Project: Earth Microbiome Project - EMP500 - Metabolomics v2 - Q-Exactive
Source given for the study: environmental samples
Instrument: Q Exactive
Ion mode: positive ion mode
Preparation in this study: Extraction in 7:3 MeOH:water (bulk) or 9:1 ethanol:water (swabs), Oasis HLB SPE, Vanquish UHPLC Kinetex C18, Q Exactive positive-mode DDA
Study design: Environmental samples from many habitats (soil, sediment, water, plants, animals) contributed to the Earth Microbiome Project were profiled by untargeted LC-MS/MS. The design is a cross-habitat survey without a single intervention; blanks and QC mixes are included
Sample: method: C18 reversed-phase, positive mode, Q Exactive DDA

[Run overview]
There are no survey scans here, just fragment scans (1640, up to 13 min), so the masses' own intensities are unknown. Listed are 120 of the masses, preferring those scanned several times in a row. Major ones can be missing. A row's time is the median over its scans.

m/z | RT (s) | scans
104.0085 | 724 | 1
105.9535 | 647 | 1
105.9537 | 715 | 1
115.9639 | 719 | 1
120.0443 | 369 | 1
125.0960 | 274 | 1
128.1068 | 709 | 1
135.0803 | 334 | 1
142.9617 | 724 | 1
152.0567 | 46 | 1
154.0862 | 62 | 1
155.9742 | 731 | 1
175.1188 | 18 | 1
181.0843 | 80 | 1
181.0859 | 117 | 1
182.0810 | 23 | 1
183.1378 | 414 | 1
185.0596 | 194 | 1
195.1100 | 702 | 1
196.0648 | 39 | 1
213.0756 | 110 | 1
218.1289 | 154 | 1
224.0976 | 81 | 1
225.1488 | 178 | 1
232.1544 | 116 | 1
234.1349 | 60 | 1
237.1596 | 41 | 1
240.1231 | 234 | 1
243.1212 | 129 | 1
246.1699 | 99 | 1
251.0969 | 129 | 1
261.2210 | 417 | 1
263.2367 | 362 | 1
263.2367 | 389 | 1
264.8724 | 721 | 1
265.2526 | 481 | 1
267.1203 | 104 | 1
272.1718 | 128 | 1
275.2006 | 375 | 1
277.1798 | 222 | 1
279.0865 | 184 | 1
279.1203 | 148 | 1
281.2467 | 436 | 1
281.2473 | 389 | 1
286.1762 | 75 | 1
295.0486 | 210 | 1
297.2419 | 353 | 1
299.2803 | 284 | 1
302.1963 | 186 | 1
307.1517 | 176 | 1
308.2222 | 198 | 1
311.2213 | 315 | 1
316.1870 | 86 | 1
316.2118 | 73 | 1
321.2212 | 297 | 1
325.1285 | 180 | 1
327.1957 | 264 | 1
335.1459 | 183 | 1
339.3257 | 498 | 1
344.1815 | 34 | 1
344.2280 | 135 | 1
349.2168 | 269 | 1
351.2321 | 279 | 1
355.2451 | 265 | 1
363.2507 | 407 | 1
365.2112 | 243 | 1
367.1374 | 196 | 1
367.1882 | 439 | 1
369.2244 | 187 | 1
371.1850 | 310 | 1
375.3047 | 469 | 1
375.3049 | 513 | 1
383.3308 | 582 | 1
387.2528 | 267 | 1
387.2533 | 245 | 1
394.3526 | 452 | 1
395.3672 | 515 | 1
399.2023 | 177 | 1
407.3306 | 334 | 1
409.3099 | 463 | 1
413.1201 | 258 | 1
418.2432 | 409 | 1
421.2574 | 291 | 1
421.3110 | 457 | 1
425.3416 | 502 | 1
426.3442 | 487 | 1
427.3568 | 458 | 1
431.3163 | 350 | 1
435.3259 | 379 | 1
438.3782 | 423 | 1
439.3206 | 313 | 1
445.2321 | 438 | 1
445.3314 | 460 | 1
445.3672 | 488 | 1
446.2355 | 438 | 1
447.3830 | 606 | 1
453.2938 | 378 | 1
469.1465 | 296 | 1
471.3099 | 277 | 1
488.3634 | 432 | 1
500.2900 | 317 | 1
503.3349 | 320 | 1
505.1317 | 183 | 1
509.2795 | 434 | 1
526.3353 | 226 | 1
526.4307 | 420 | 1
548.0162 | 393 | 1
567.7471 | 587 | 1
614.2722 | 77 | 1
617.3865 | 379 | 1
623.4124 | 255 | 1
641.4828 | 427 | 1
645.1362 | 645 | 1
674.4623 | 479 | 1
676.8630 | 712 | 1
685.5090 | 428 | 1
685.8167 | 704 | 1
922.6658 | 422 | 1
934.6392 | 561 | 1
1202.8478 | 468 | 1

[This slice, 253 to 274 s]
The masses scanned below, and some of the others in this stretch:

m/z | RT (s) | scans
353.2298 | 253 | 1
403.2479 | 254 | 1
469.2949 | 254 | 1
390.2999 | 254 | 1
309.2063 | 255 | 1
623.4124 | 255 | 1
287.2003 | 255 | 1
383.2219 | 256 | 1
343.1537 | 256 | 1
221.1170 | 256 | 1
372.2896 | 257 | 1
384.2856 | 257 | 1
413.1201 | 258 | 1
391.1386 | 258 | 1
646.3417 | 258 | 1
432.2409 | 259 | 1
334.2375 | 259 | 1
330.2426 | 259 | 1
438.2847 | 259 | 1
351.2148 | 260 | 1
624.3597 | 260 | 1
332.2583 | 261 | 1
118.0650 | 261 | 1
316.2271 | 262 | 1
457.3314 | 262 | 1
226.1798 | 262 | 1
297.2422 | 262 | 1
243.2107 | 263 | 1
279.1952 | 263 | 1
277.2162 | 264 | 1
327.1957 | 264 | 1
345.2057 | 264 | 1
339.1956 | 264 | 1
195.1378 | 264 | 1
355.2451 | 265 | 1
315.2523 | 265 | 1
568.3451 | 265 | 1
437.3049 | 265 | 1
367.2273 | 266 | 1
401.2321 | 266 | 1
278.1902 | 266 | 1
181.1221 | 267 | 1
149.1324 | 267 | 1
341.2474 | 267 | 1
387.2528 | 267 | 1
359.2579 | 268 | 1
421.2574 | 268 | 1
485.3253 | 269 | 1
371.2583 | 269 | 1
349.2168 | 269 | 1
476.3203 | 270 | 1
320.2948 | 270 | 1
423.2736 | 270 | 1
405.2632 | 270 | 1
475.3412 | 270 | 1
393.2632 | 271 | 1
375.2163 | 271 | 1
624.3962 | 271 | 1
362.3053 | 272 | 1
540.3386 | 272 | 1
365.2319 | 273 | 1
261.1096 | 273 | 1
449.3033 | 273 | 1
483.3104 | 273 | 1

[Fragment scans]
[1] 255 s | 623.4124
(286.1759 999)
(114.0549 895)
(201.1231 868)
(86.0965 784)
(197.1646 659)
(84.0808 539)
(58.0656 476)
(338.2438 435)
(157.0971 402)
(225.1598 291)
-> Ion C31H55N6O7+, likely [M+H]+ of C31H54N6O7; structure open.
Candidates for C31H51N5O7 [M+NH4]+, with the chance of each: 14% destruxin A5, C=CCC1OC(=O)CCNC(=O)C(C)N(C)C(=O)C(C(C)CC)N(C)C(=O)C(C(C)CC)NC(=O)C2C(C)CCN2C1=O; 86% none of these
Peak assignments: 58.0656 = C3H8N+; 84.0808 = C5H10N+; 86.0965 = C5H12N+; 114.0549 = C5H8NO2+; 157.0971 = C7H13N2O2+; 197.1646 = C11H21N2O+; 201.1231 = C9H17N2O3+; 225.1598 = C12H21N2O2+; 286.1759 = C13H24N3O4+; 338.2438 = C18H32N3O3+

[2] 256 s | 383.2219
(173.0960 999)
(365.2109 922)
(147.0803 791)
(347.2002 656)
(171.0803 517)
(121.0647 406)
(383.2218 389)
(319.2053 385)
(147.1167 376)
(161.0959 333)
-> Composition C24H31O4+; not identified further. Class: Steroids and steroid derivatives.
Peak assignments: 121.0647 = C8H9O+; 147.0803 = C10H11O+; 147.1167 = C11H15+; 161.0959 = C11H13O+; 171.0803 = C12H11O+; 173.0960 = C12H13O+; 319.2053 = C23H27O+; 347.2002 = C24H27O2+; 365.2109 = C24H29O3+; 383.2218 = C24H31O4+ (precursor)

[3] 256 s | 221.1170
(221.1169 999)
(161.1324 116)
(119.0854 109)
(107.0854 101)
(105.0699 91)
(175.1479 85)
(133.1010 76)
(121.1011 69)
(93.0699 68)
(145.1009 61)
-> Ion C13H17O3+, likely [M+H-H2O]+ of C13H18O4; structure open. A better scan would help confirm this.
Peak assignments: 93.0699 = C7H9+; 105.0699 = C8H9+; 107.0854 = C8H11+; 119.0854 = C9H11+; 133.1010 = C10H13+; 145.1009 = C11H13+; 221.1169 = C13H17O3+ (precursor)

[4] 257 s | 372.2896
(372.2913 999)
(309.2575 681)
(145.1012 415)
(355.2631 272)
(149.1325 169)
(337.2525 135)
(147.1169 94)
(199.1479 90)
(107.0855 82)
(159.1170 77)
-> Composition C24H38NO2+; not identified further.
Peak assignments: 107.0855 = C8H11+; 145.1012 = C11H13+; 147.1169 = C11H15+; 149.1325 = C11H17+; 159.1170 = C12H15+; 199.1479 = C15H19+; 309.2575 = C23H33+; 337.2525 = C24H33O+; 355.2631 = C24H35O2+; 372.2913 = C24H38NO2+ (precursor)

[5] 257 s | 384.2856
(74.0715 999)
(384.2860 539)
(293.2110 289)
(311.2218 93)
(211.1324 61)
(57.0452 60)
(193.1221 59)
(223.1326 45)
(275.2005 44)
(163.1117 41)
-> Tentative composition C20H38N3O4+.
Peak assignments: 57.0452 = C2H5N2+; 163.1117 = C11H15O+; 193.1221 = C12H17O2+; 211.1324 = C12H19O3+; 223.1326 = C13H19O3+; 275.2005 = C18H27O2+; 293.2110 = C18H29O3+; 311.2218 = C18H31O4+; 384.2860 = C20H38N3O4+ (precursor)

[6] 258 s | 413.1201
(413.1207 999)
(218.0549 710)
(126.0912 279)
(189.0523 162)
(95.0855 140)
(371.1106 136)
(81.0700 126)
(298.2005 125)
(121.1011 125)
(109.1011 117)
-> Losses from the precursor: C2H2O to 371.1106. Low-mass fragments fit 126.0912 C7H12NO+, 109.1011 C8H13+, 95.0855 C7H11+, 81.0700 C6H9+.

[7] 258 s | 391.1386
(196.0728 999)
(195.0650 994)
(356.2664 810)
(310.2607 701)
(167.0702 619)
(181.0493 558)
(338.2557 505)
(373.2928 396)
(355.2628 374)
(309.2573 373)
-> Tentative composition C20H23O8+.
Peak assignments: 167.0702 = C9H11O3+; 181.0493 = C9H9O4+; 195.0650 = C10H11O4+; 196.0728 = C10H12O4+•

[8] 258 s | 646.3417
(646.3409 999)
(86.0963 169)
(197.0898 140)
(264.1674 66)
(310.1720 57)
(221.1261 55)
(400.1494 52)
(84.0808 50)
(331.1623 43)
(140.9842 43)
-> [M+Na]+ of C30H49N5O9: CCC(C)C1NC(=O)C2CCCN2C(=O)C(CC(C)C(=O)O)OC(=O)CCNC(=O)C(C)N(C)C(=O)C(C(C)C)N(C)C1=O, or an isomer much like it. Class: Peptidomimetics.
Candidates for C30H49N5O9 [M+Na]+, with the chance of each: 17% CCC(C)C1NC(=O)C2CCCN2C(=O)C(CC(C)C(=O)O)OC(=O)CCNC(=O)C(C)N(C)C(=O)C(C(C)C)N(C)C1=O; 7% CCC(C)C1NC(=O)C2C(C)CCN2C(=O)C(CC(=O)CO)OC(=O)CCNC(=O)C(C)N(C)C(=O)C(C(C)C)N(C)C1=O (in silico); 4% CCC(C)C1NC(=O)C2CCCCN2C(=O)C(CC(=O)CO)OC(=O)CCNC(=O)C(C)N(C)C(=O)C(C(C)C)N(C)C1=O (in silico); 72% none of these
Peak assignments: 84.0808 = C5H10N+; 86.0963 = C5H12N+; 197.0898 = C7H14N2NaO3+; 221.1261 = C10H18N2NaO2+; 264.1674 = C12H23N3NaO2+; 310.1720 = C10H24N5O6+; 331.1623 = C16H24N2NaO4+; 400.1494 = C20H25NaO7+•; 646.3409 = C30H49N5NaO9+ (precursor)

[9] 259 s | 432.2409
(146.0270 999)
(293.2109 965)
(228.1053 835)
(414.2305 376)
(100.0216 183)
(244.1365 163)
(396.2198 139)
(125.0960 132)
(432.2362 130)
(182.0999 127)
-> Ion C21H38NO6S+, likely [M+H]+ of C21H37NO6S; structure open.
Candidates for C21H37NO6S [M+H]+, with the chance of each: 13% CCCCCC(O)C(C=CC(=O)CCCCCCCC(=O)O)SCC(N)C(=O)O (in silico); 7% CCCCCC1OC1C(CC(=O)CCCCCCCC(=O)O)SCC(N)C(=O)O (in silico); 80% none of these
Peak assignments: 100.0216 = C4H6NS+; 125.0960 = C8H13O+; 146.0270 = C5H8NO2S+; 182.0999 = C10H16NS+; 228.1053 = C11H18NO2S+; 244.1365 = C12H22NO2S+; 293.2109 = C18H29O3+; 396.2198 = C21H34NO4S+; 414.2305 = C21H36NO5S+; 432.2362 = C21H38NO6S+ (precursor)

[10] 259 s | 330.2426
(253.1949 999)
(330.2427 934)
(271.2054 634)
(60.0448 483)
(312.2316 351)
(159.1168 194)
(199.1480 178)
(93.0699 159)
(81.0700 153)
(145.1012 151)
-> Composition C21H32NO2+; not identified further.
Peak assignments: 60.0448 = C2H6NO+; 81.0700 = C6H9+; 93.0699 = C7H9+; 145.1012 = C11H13+; 159.1168 = C12H15+; 199.1480 = C15H19+; 253.1949 = C19H25+; 271.2054 = C19H27O+; 312.2316 = C21H30NO+; 330.2427 = C21H32NO2+ (precursor)

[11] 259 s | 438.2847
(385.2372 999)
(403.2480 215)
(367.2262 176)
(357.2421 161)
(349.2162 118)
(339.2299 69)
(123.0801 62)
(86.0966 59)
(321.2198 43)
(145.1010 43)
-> Composition C24H40NO6+; not identified further. Class: Steroids and steroid derivatives.
Peak assignments: 123.0801 = C8H11O+; 145.1010 = C11H13+; 349.2162 = C24H29O2+; 357.2421 = C23H33O3+; 367.2262 = C24H31O3+; 385.2372 = C24H33O4+; 403.2480 = C24H35O5+

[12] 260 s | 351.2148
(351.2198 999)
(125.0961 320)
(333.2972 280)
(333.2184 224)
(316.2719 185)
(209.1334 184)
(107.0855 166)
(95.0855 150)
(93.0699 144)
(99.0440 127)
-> Low-mass fragments fit 125.0961 C8H13O+, 107.0855 C8H11+, 99.0440 C5H7O2+, 95.0855 C7H11+, 93.0699 C7H9+.

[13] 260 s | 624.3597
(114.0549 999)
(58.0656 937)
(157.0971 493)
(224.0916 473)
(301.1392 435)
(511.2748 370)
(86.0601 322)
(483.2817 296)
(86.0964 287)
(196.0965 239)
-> Elutes with scan 8, and the two masses fit one molecule, C30H49N5O9, as [M+Na]+ there and [M+H]+ here. From this scan alone: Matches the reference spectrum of 3-(1-Carboxyethyl)cyclo[D-Lac-L-Pro-L-Ile-N-methyl-L-Val-N-methyl-L-Ala-betaAla-]. Formula C30H49N5O9, ion [M+H]+, structure CCC(C)C1NC(=O)C2CCCN2C(=O)C(CC(C)C(=O)O)OC(=O)CCNC(=O)C(C)N(C)C(=O)C(C(C)C)N(C)C1=O. Stereochemistry is not determined. Class: Peptidomimetics.
Peak assignments: 58.0656 = C3H8N+; 86.0601 = C4H8NO+; 86.0964 = C5H12N+; 114.0549 = C5H8NO2+; 157.0971 = C7H13N2O2+; 196.0965 = C10H14NO3+; 224.0916 = C11H14NO4+; 301.1392 = C13H21N2O6+; 483.2817 = C23H39N4O7+; 511.2748 = C24H39N4O8+

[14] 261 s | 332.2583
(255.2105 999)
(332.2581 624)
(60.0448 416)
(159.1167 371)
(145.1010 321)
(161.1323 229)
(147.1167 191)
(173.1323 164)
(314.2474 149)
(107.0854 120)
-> Ion C21H34NO2+, likely [M+H]+ of C21H33NO2; structure open. Class: Steroids and steroid derivatives.
Peak assignments: 60.0448 = C2H6NO+; 107.0854 = C8H11+; 145.1010 = C11H13+; 147.1167 = C11H15+; 159.1167 = C12H15+; 161.1323 = C12H17+; 173.1323 = C13H17+; 255.2105 = C19H27+; 314.2474 = C21H32NO+; 332.2581 = C21H34NO2+ (precursor)

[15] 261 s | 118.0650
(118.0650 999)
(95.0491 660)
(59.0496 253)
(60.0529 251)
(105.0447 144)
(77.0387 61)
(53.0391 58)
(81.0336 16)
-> Composition C8H8N+; not identified further. A better scan would help confirm this. Much of the strong signal is not assigned to this ion.

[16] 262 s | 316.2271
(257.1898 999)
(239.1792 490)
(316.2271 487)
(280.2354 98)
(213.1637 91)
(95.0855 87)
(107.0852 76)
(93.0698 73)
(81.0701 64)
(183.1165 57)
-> Composition C20H30NO2+; not identified further.
Peak assignments: 81.0701 = C6H9+; 93.0698 = C7H9+; 95.0855 = C7H11+; 107.0852 = C8H11+; 183.1165 = C14H15+; 213.1637 = C16H21+; 239.1792 = C18H23+; 257.1898 = C18H25O+; 316.2271 = C20H30NO2+ (precursor)

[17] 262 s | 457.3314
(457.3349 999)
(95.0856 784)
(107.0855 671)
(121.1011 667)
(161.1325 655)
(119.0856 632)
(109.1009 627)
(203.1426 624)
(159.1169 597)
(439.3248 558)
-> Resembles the [M+H]+ spectrum of 9-acetyl-17-hydroxy-10,14-dimethyl-20-oxahexacyclo[11.9.0.0<2,10>.0<4,9>.0<14, 19>.0<19,21>]docosane (CC(=O)C12CCCCC1CC1C3CC4OC45CC(O)CCC5(C)C3CCC12C, m/z 387.2894); the precursor differs by +C4H6O. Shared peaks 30, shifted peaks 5. Likely C29H44O4, observed as [M+H]+. Treat the relationship as a lead only.
Peak assignments: 95.0856 = C7H11+; 107.0855 = C8H11+; 109.1009 = C8H13+; 119.0856 = C9H11+; 159.1169 = C12H15+; 161.1325 = C12H17+; 203.1426 = C14H19O+; 457.3349 = C29H45O4+ (precursor)

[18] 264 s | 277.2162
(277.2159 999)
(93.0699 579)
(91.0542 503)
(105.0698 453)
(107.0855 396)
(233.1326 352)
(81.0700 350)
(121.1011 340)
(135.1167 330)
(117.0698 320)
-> C18H30O3, seen as [M+H-H2O]+: FA 18:3;O.
Peak assignments: 81.0700 = C6H9+; 91.0542 = C7H7+; 93.0699 = C7H9+; 105.0698 = C8H9+; 107.0855 = C8H11+; 117.0698 = C9H9+; 135.1167 = C10H15+; 277.2159 = C18H29O2+ (precursor)

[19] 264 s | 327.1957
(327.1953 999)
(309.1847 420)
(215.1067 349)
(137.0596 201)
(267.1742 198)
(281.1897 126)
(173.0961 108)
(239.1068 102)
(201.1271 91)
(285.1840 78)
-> Composition C21H27O3+; not identified further.
Peak assignments: 137.0596 = C8H9O2+; 173.0961 = C12H13O+; 201.1271 = C14H17O+; 215.1067 = C14H15O2+; 239.1068 = C16H15O2+; 267.1742 = C19H23O+; 281.1897 = C20H25O+; 285.1840 = C19H25O2+; 309.1847 = C21H25O2+; 327.1953 = C21H27O3+ (precursor)

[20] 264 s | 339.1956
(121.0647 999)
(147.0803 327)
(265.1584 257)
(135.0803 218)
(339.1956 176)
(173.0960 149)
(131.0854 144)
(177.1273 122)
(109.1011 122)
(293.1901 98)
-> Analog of 17alpha-Ethinylestradiol-3-methylether (C#CC1(O)CCC2C3CCc4cc(OC)ccc4C3CCC21C); mass difference +27.9949, +CO. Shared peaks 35, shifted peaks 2. Formula C22H26O3, [M+H]+. The scaffold is a hypothesis.
Peak assignments: 109.1011 = C8H13+; 121.0647 = C8H9O+; 131.0854 = C10H11+; 135.0803 = C9H11O+; 147.0803 = C10H11O+; 173.0960 = C12H13O+; 177.1273 = C12H17O+; 265.1584 = C19H21O+; 293.1901 = C21H25O+; 339.1956 = C22H27O3+ (precursor)

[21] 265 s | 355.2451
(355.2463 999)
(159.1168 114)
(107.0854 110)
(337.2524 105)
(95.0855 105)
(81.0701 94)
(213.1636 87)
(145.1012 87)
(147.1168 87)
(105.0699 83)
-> Tentative composition C20H35O5+.
Peak assignments: 81.0701 = C6H9+; 95.0855 = C7H11+; 105.0699 = C8H9+; 107.0854 = C8H11+; 145.1012 = C11H13+; 147.1168 = C11H15+; 159.1168 = C12H15+; 355.2463 = C20H35O5+ (precursor)

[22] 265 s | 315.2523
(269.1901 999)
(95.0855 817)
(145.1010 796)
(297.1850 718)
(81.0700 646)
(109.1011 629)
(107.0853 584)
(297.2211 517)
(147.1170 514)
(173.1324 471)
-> Low-mass fragments fit 109.1011 C8H13+, 107.0853 C8H11+, 95.0855 C7H11+, 81.0700 C6H9+.

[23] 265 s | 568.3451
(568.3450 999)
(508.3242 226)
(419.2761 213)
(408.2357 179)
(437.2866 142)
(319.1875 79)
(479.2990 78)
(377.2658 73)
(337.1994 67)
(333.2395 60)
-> Ion C28H51NNaO9+, likely [M+Na]+ of C28H51NO9; structure open.
Candidates for C28H51NO9 [M+Na]+, with the chance of each: 9% Thermolide A, CC(=O)OC(CC(C)O)C(C)C(O)C(C)CC(C)C1OC(=O)C(C)NC(=O)CC(O)CC(O)C(C)CC1C; 6% Thermolide B, CC(=O)OC(C)CC(O)C(C)C(O)C(C)CC(C)C1OC(=O)C(C)NC(=O)CC(O)CC(O)C(C)CC1C; 85% none of these
Peak assignments: 319.1875 = C17H28NaO4+; 333.2395 = C19H34NaO3+; 337.1994 = C17H30NaO5+; 377.2658 = C21H38NaO4+; 408.2357 = C20H35NNaO6+; 419.2761 = C23H40NaO5+; 437.2866 = C23H42NaO6+; 508.3242 = C26H47NNaO7+; 568.3450 = C28H51NNaO9+ (precursor)

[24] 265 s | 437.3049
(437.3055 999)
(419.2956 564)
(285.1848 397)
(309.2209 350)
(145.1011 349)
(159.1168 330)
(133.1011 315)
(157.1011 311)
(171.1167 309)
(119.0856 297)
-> Low-mass fragments fit 171.1167 C13H15+, 159.1168 C12H15+, 157.1011 C12H13+, 145.1011 C11H13+, 133.1011 C10H13+, 119.0856 C9H11+.

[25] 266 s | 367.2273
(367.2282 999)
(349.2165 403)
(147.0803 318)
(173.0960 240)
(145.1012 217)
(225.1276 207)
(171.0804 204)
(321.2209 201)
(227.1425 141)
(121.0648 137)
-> Tentative composition C24H31O3+.
Peak assignments: 121.0648 = C8H9O+; 145.1012 = C11H13+; 147.0803 = C10H11O+; 171.0804 = C12H11O+; 173.0960 = C12H13O+; 225.1276 = C16H17O+; 227.1425 = C16H19O+; 321.2209 = C23H29O+; 349.2165 = C24H29O2+; 367.2282 = C24H31O3+ (precursor)

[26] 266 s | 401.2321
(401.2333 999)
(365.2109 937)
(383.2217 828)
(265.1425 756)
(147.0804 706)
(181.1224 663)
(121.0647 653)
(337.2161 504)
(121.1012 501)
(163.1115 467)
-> Composition C24H33O5+; not identified further. Class: Steroids and steroid derivatives.
Peak assignments: 121.0647 = C8H9O+; 147.0804 = C10H11O+; 163.1115 = C11H15O+; 181.1224 = C11H17O2+; 265.1425 = C15H21O4+; 337.2161 = C23H29O2+; 365.2109 = C24H29O3+; 383.2217 = C24H31O4+; 401.2333 = C24H33O5+ (precursor)

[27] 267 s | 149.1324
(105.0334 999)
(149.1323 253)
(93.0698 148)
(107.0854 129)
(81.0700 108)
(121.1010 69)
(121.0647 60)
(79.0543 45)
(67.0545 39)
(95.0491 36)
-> Composition C11H17+; not identified further.

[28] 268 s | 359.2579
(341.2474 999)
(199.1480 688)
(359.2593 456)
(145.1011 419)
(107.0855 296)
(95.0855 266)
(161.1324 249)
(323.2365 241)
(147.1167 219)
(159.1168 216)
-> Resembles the [M+H-H2O]+ spectrum of Deoxycholic acid (CC(CCC(=O)O)C1CCC2C3CCC4CC(O)CCC4(C)C3CC(O)C12C, m/z 375.2894); the precursor differs by -CH4. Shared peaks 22, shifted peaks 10. Ion formula C23H35O3+. Treat the relationship as a lead only.
Peak assignments: 95.0855 = C7H11+; 107.0855 = C8H11+; 145.1011 = C11H13+; 147.1167 = C11H15+; 159.1168 = C12H15+; 161.1324 = C12H17+; 199.1480 = C15H19+; 323.2365 = C23H31O+; 341.2474 = C23H33O2+; 359.2593 = C23H35O3+ (precursor)

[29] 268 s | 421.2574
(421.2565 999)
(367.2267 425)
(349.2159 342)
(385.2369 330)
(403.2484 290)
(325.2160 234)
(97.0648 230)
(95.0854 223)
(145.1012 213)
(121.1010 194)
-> Composition C24H37O6+; not identified further. Class: Steroids and steroid derivatives.
Peak assignments: 95.0854 = C7H11+; 97.0648 = C6H9O+; 145.1012 = C11H13+; 325.2160 = C22H29O2+; 349.2159 = C24H29O2+; 367.2267 = C24H31O3+; 385.2369 = C24H33O4+; 403.2484 = C24H35O5+; 421.2565 = C24H37O6+ (precursor)

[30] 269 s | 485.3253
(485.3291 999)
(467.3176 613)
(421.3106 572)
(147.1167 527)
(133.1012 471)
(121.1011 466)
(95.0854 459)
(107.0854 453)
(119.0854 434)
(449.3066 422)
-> Low-mass fragments fit 147.1167 C11H15+, 133.1012 C10H13+, 119.0854 C9H11+, 107.0854 C8H11+, 95.0854 C7H11+.

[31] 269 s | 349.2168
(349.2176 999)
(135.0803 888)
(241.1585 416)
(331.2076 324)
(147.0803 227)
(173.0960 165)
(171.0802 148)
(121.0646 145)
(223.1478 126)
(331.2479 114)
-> Composition C24H29O2+; not identified further.
Candidates for C24H30O3 [M+H-H2O]+, with the chance of each: 24% Drospirenone, CC12CCC(=O)C=C1C1CC1C1C2CCC2(C)C1C1CC1C21CCC(=O)O1; 76% none of these
Peak assignments: 121.0646 = C8H9O+; 135.0803 = C9H11O+; 147.0803 = C10H11O+; 171.0802 = C12H11O+; 173.0960 = C12H13O+; 223.1478 = C17H19+; 241.1585 = C17H21O+; 349.2176 = C24H29O2+ (precursor)

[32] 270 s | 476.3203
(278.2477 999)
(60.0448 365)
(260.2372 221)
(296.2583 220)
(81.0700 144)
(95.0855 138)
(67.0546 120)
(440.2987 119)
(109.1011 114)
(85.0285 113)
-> Losses from the precursor: 2 H2O to 440.2987. Tentative formulas, best first: C24H46NO8+, score 0.80. If C24H46NO8+: assigned product ions: 296.2583 C18H34NO2+, 278.2477 C18H32NO+, 260.2372 C18H30N+, 109.1011 C8H13+, 95.0855 C7H11+, 85.0285 C4H5O2+, 81.0700 C6H9+, 67.0546 C5H7+, 60.0448 C2H6NO+.

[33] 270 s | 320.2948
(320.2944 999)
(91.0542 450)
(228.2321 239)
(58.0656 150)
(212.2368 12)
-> Ion C21H38NO+, likely [M]+ of C21H38NO; structure open. Class: Benzene and substituted derivatives.
Candidates for C21H38NO [M]+, with the chance of each: 48% benzyl-(12-hydroxydodecyl)-dimethylazanium, C[N+](C)(CCCCCCCCCCCCO)Cc1ccccc1; 12% benzyl-(2-hydroxydodecyl)-dimethylazanium, CCCCCCCCCCC(O)C[N+](C)(C)Cc1ccccc1; 10% benzyl-(11-hydroxydodecyl)-dimethylazanium, CC(O)CCCCCCCCCC[N+](C)(C)Cc1ccccc1; 30% none of these
Peak assignments: 58.0656 = C3H8N+; 91.0542 = C7H7+; 228.2321 = C14H30NO+; 320.2944 = C21H38NO+ (precursor)

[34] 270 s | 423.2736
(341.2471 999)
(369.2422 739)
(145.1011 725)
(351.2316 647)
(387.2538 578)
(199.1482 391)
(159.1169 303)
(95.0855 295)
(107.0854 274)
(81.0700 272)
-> Losses from the precursor: 3 H2O to 369.2422. Low-mass fragments fit 159.1169 C12H15+, 145.1011 C11H13+, 107.0854 C8H11+, 95.0855 C7H11+, 81.0700 C6H9+.

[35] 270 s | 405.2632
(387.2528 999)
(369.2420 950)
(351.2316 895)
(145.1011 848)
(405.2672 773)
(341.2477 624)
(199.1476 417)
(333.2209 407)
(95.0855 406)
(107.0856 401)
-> C24H36O5, [M+H]+: 3a-7,12-diketo-cholanic-acid or an isomer (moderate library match). CC12CCC(O)CC1CC(=O)C1C2CC(=O)C2(C)C(C(C)CCC(=O)O)CCC12. Belongs to Steroids and steroid derivatives.
Peak assignments: 95.0855 = C7H11+; 107.0856 = C8H11+; 145.1011 = C11H13+; 199.1476 = C15H19+; 333.2209 = C24H29O+; 341.2477 = C23H33O2+; 351.2316 = C24H31O2+; 369.2420 = C24H33O3+; 387.2528 = C24H35O4+; 405.2672 = C24H37O5+ (precursor)

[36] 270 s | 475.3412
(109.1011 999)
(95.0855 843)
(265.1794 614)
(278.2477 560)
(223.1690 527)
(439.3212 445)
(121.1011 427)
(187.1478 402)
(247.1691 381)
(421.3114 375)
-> Tentative composition C29H47O5+.
Candidates, with the chance of each: 9% 16-Desacetylfusidic acid, CC(C)=CCCC(C(=O)O)=C1C(O)CC2(C)C1CC(O)C1C3(C)CCC(O)C(C)C3CCC12C as [M+H]+; 6% CC1CC2OC3(O)CCC2(OC3(C)C)C1(C)CCC1(C)C(C)CCC2OC(C)(C)C3(O)CCC21O3 as [M+H-H2O]+; 85% none of these
Peak assignments: 95.0855 = C7H11+; 109.1011 = C8H13+; 187.1478 = C14H19+; 223.1690 = C14H23O2+; 247.1691 = C16H23O2+; 265.1794 = C16H25O3+; 439.3212 = C29H43O3+

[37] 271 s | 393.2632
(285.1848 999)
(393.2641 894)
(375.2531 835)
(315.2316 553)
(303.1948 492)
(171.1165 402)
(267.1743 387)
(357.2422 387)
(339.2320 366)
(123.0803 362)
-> Composition C23H37O5+; not identified further.
Peak assignments: 123.0803 = C8H11O+; 171.1165 = C13H15+; 303.1948 = C19H27O3+; 315.2316 = C21H31O2+; 339.2320 = C23H31O2+; 357.2422 = C23H33O3+; 375.2531 = C23H35O4+; 393.2641 = C23H37O5+ (precursor)

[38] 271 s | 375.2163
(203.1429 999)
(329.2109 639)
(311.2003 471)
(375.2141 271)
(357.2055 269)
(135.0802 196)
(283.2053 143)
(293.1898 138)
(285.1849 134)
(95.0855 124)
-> Composition C22H31O5+; not identified further.
Peak assignments: 95.0855 = C7H11+; 135.0802 = C9H11O+; 203.1429 = C14H19O+; 283.2053 = C20H27O+; 285.1849 = C19H25O2+; 293.1898 = C21H25O+; 311.2003 = C21H27O2+; 329.2109 = C21H29O3+; 357.2055 = C22H29O4+; 375.2141 = C22H31O5+ (precursor)

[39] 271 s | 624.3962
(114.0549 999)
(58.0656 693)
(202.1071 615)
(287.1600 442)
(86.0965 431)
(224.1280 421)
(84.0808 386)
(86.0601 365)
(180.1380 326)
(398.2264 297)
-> Level 3: related to the [M+H]+ ion of Destruxin C, CCC(C)C1NC(=O)C2CCCN2C(=O)C(CC(C)CO)OC(=O)CCNC(=O)C(C)N(C)C(=O)C(C(C)C)N(C)C1=O, with +CH2 (+14.0157 Da). (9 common, 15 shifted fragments) Ion C31H54N5O8+, neutral C31H53N5O8. The scaffold is a hypothesis.
Peak assignments: 58.0656 = C3H8N+; 84.0808 = C5H10N+; 86.0601 = C4H8NO+; 86.0965 = C5H12N+; 114.0549 = C5H8NO2+; 180.1380 = C11H18NO+; 202.1071 = C9H16NO4+; 224.1280 = C12H18NO3+; 287.1600 = C13H23N2O5+

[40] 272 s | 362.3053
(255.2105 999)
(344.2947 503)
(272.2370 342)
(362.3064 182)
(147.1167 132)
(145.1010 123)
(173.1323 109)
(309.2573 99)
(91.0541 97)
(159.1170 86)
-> Tentative composition C23H40NO2+. Class: Steroids and steroid derivatives.
Peak assignments: 91.0541 = C7H7+; 145.1010 = C11H13+; 147.1167 = C11H15+; 159.1170 = C12H15+; 173.1323 = C13H17+; 272.2370 = C19H30N+; 309.2573 = C23H33+; 344.2947 = C23H38NO+; 362.3064 = C23H40NO2+ (precursor)

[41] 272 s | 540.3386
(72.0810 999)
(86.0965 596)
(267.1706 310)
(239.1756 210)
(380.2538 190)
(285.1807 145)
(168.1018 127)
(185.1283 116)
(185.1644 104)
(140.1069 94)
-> [M+H]+ of C26H45N5O7; a weak lead is Isariin D, CCCCC1CC(=O)NCC(=O)NC(C(C)C)C(=O)NC(CC(C)C)C(=O)NC(C)C(=O)NC(C)C(=O)O1 or something close to it.
Peak assignments: 72.0810 = C4H10N+; 86.0965 = C5H12N+; 140.1069 = C8H14NO+; 168.1018 = C9H14NO2+; 185.1283 = C9H17N2O2+; 185.1644 = C10H21N2O+; 239.1756 = C13H23N2O2+; 267.1706 = C14H23N2O3+; 285.1807 = C14H25N2O4+; 380.2538 = C20H34N3O4+

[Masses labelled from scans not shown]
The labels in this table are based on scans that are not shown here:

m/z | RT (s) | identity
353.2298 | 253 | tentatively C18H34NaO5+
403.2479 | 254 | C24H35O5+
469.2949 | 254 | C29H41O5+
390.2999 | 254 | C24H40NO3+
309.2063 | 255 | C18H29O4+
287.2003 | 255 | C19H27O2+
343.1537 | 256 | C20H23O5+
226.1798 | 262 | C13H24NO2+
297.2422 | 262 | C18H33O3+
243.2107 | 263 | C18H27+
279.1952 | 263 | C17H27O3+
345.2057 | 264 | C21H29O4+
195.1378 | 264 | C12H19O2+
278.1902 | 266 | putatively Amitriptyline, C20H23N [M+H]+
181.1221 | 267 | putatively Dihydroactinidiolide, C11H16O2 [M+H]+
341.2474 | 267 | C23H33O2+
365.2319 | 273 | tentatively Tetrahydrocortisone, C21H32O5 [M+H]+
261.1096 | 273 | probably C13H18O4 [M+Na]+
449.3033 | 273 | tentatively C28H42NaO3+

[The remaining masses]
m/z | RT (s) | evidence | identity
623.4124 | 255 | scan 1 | probably C31H54N6O7 [M+H]+
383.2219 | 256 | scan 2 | C24H31O4+
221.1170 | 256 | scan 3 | probably C13H18O4 [M+H-H2O]+
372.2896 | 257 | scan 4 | C24H38NO2+
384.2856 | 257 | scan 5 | tentatively C20H38N3O4+
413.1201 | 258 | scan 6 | unknown
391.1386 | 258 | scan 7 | tentatively C20H23O8+
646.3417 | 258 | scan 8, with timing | CCC(C)C1NC(=O)C2CCCN2C(=O)C(CC(C)C(=O)O)OC(=O)CCNC(=O)C(C)N(C)C(=O)C(C(C)C)N(C)C1=O or an isomer, C30H49N5O9 [M+Na]+, though it may just be [M+Na]+ of the molecule that gives 624.3597 (C30H49N5O9)
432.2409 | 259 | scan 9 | probably C21H37NO6S [M+H]+
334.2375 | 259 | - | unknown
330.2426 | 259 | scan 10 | C21H32NO2+
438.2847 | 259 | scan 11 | C24H40NO6+
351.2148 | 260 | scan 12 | unknown
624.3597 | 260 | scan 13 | putatively 3-(1-Carboxyethyl)cyclo[D-Lac-L-Pro-L-Ile-N-methyl-L-Val-N-methyl-L-Ala-betaAla-] or an isomer, C30H49N5O9 [M+H]+
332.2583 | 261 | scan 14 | probably C21H33NO2 [M+H]+
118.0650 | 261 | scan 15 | probably C8H8N+ (the spectrum may be mixed)
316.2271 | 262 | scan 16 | C20H30NO2+
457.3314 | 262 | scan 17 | probably C29H44O4 [M+H]+
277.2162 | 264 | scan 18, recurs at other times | putatively FA 18:3;O, C18H30O3 [M+H-H2O]+ (perhaps background, or a peak's tail)
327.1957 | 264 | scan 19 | C21H27O3+
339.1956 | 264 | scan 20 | probably C22H26O3 [M+H]+
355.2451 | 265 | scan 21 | tentatively C20H35O5+
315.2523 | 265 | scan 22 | unknown
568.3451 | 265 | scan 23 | probably C28H51NO9 [M+Na]+
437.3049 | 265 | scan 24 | unknown
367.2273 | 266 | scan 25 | tentatively C24H31O3+
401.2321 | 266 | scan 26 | C24H33O5+
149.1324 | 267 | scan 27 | probably C11H17+
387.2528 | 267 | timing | probably [M+H-H2O]+ of the molecule that gives 405.2632 (tentatively 3a-7,12-diketo-cholanic-acid or an isomer)
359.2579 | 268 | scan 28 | C23H35O3+
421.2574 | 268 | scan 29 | C24H37O6+
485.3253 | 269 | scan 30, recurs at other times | unknown (perhaps background, or a peak's tail)
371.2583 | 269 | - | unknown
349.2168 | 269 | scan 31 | C24H29O2+
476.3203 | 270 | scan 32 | unknown
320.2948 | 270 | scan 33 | probably C21H38NO [M]+
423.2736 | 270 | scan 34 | unknown
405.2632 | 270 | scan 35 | tentatively 3a-7,12-diketo-cholanic-acid or an isomer, C24H36O5 [M+H]+
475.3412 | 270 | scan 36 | tentatively C29H47O5+
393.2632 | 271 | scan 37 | C23H37O5+
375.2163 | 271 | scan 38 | C22H31O5+
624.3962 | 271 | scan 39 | probably C31H53N5O8 [M+H]+
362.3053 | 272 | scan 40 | tentatively C23H40NO2+
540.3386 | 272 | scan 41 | tentatively Isariin D or an isomer, C26H45N5O7 [M+H]+
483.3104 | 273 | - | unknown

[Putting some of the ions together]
- At 270 s, 2 masses probably come from one molecule, tentatively 3a-7,12-diketo-cholanic-acid or an isomer (C24H36O5): 405.2632 [M+H]+ and 387.2528 [M+H-H2O]+.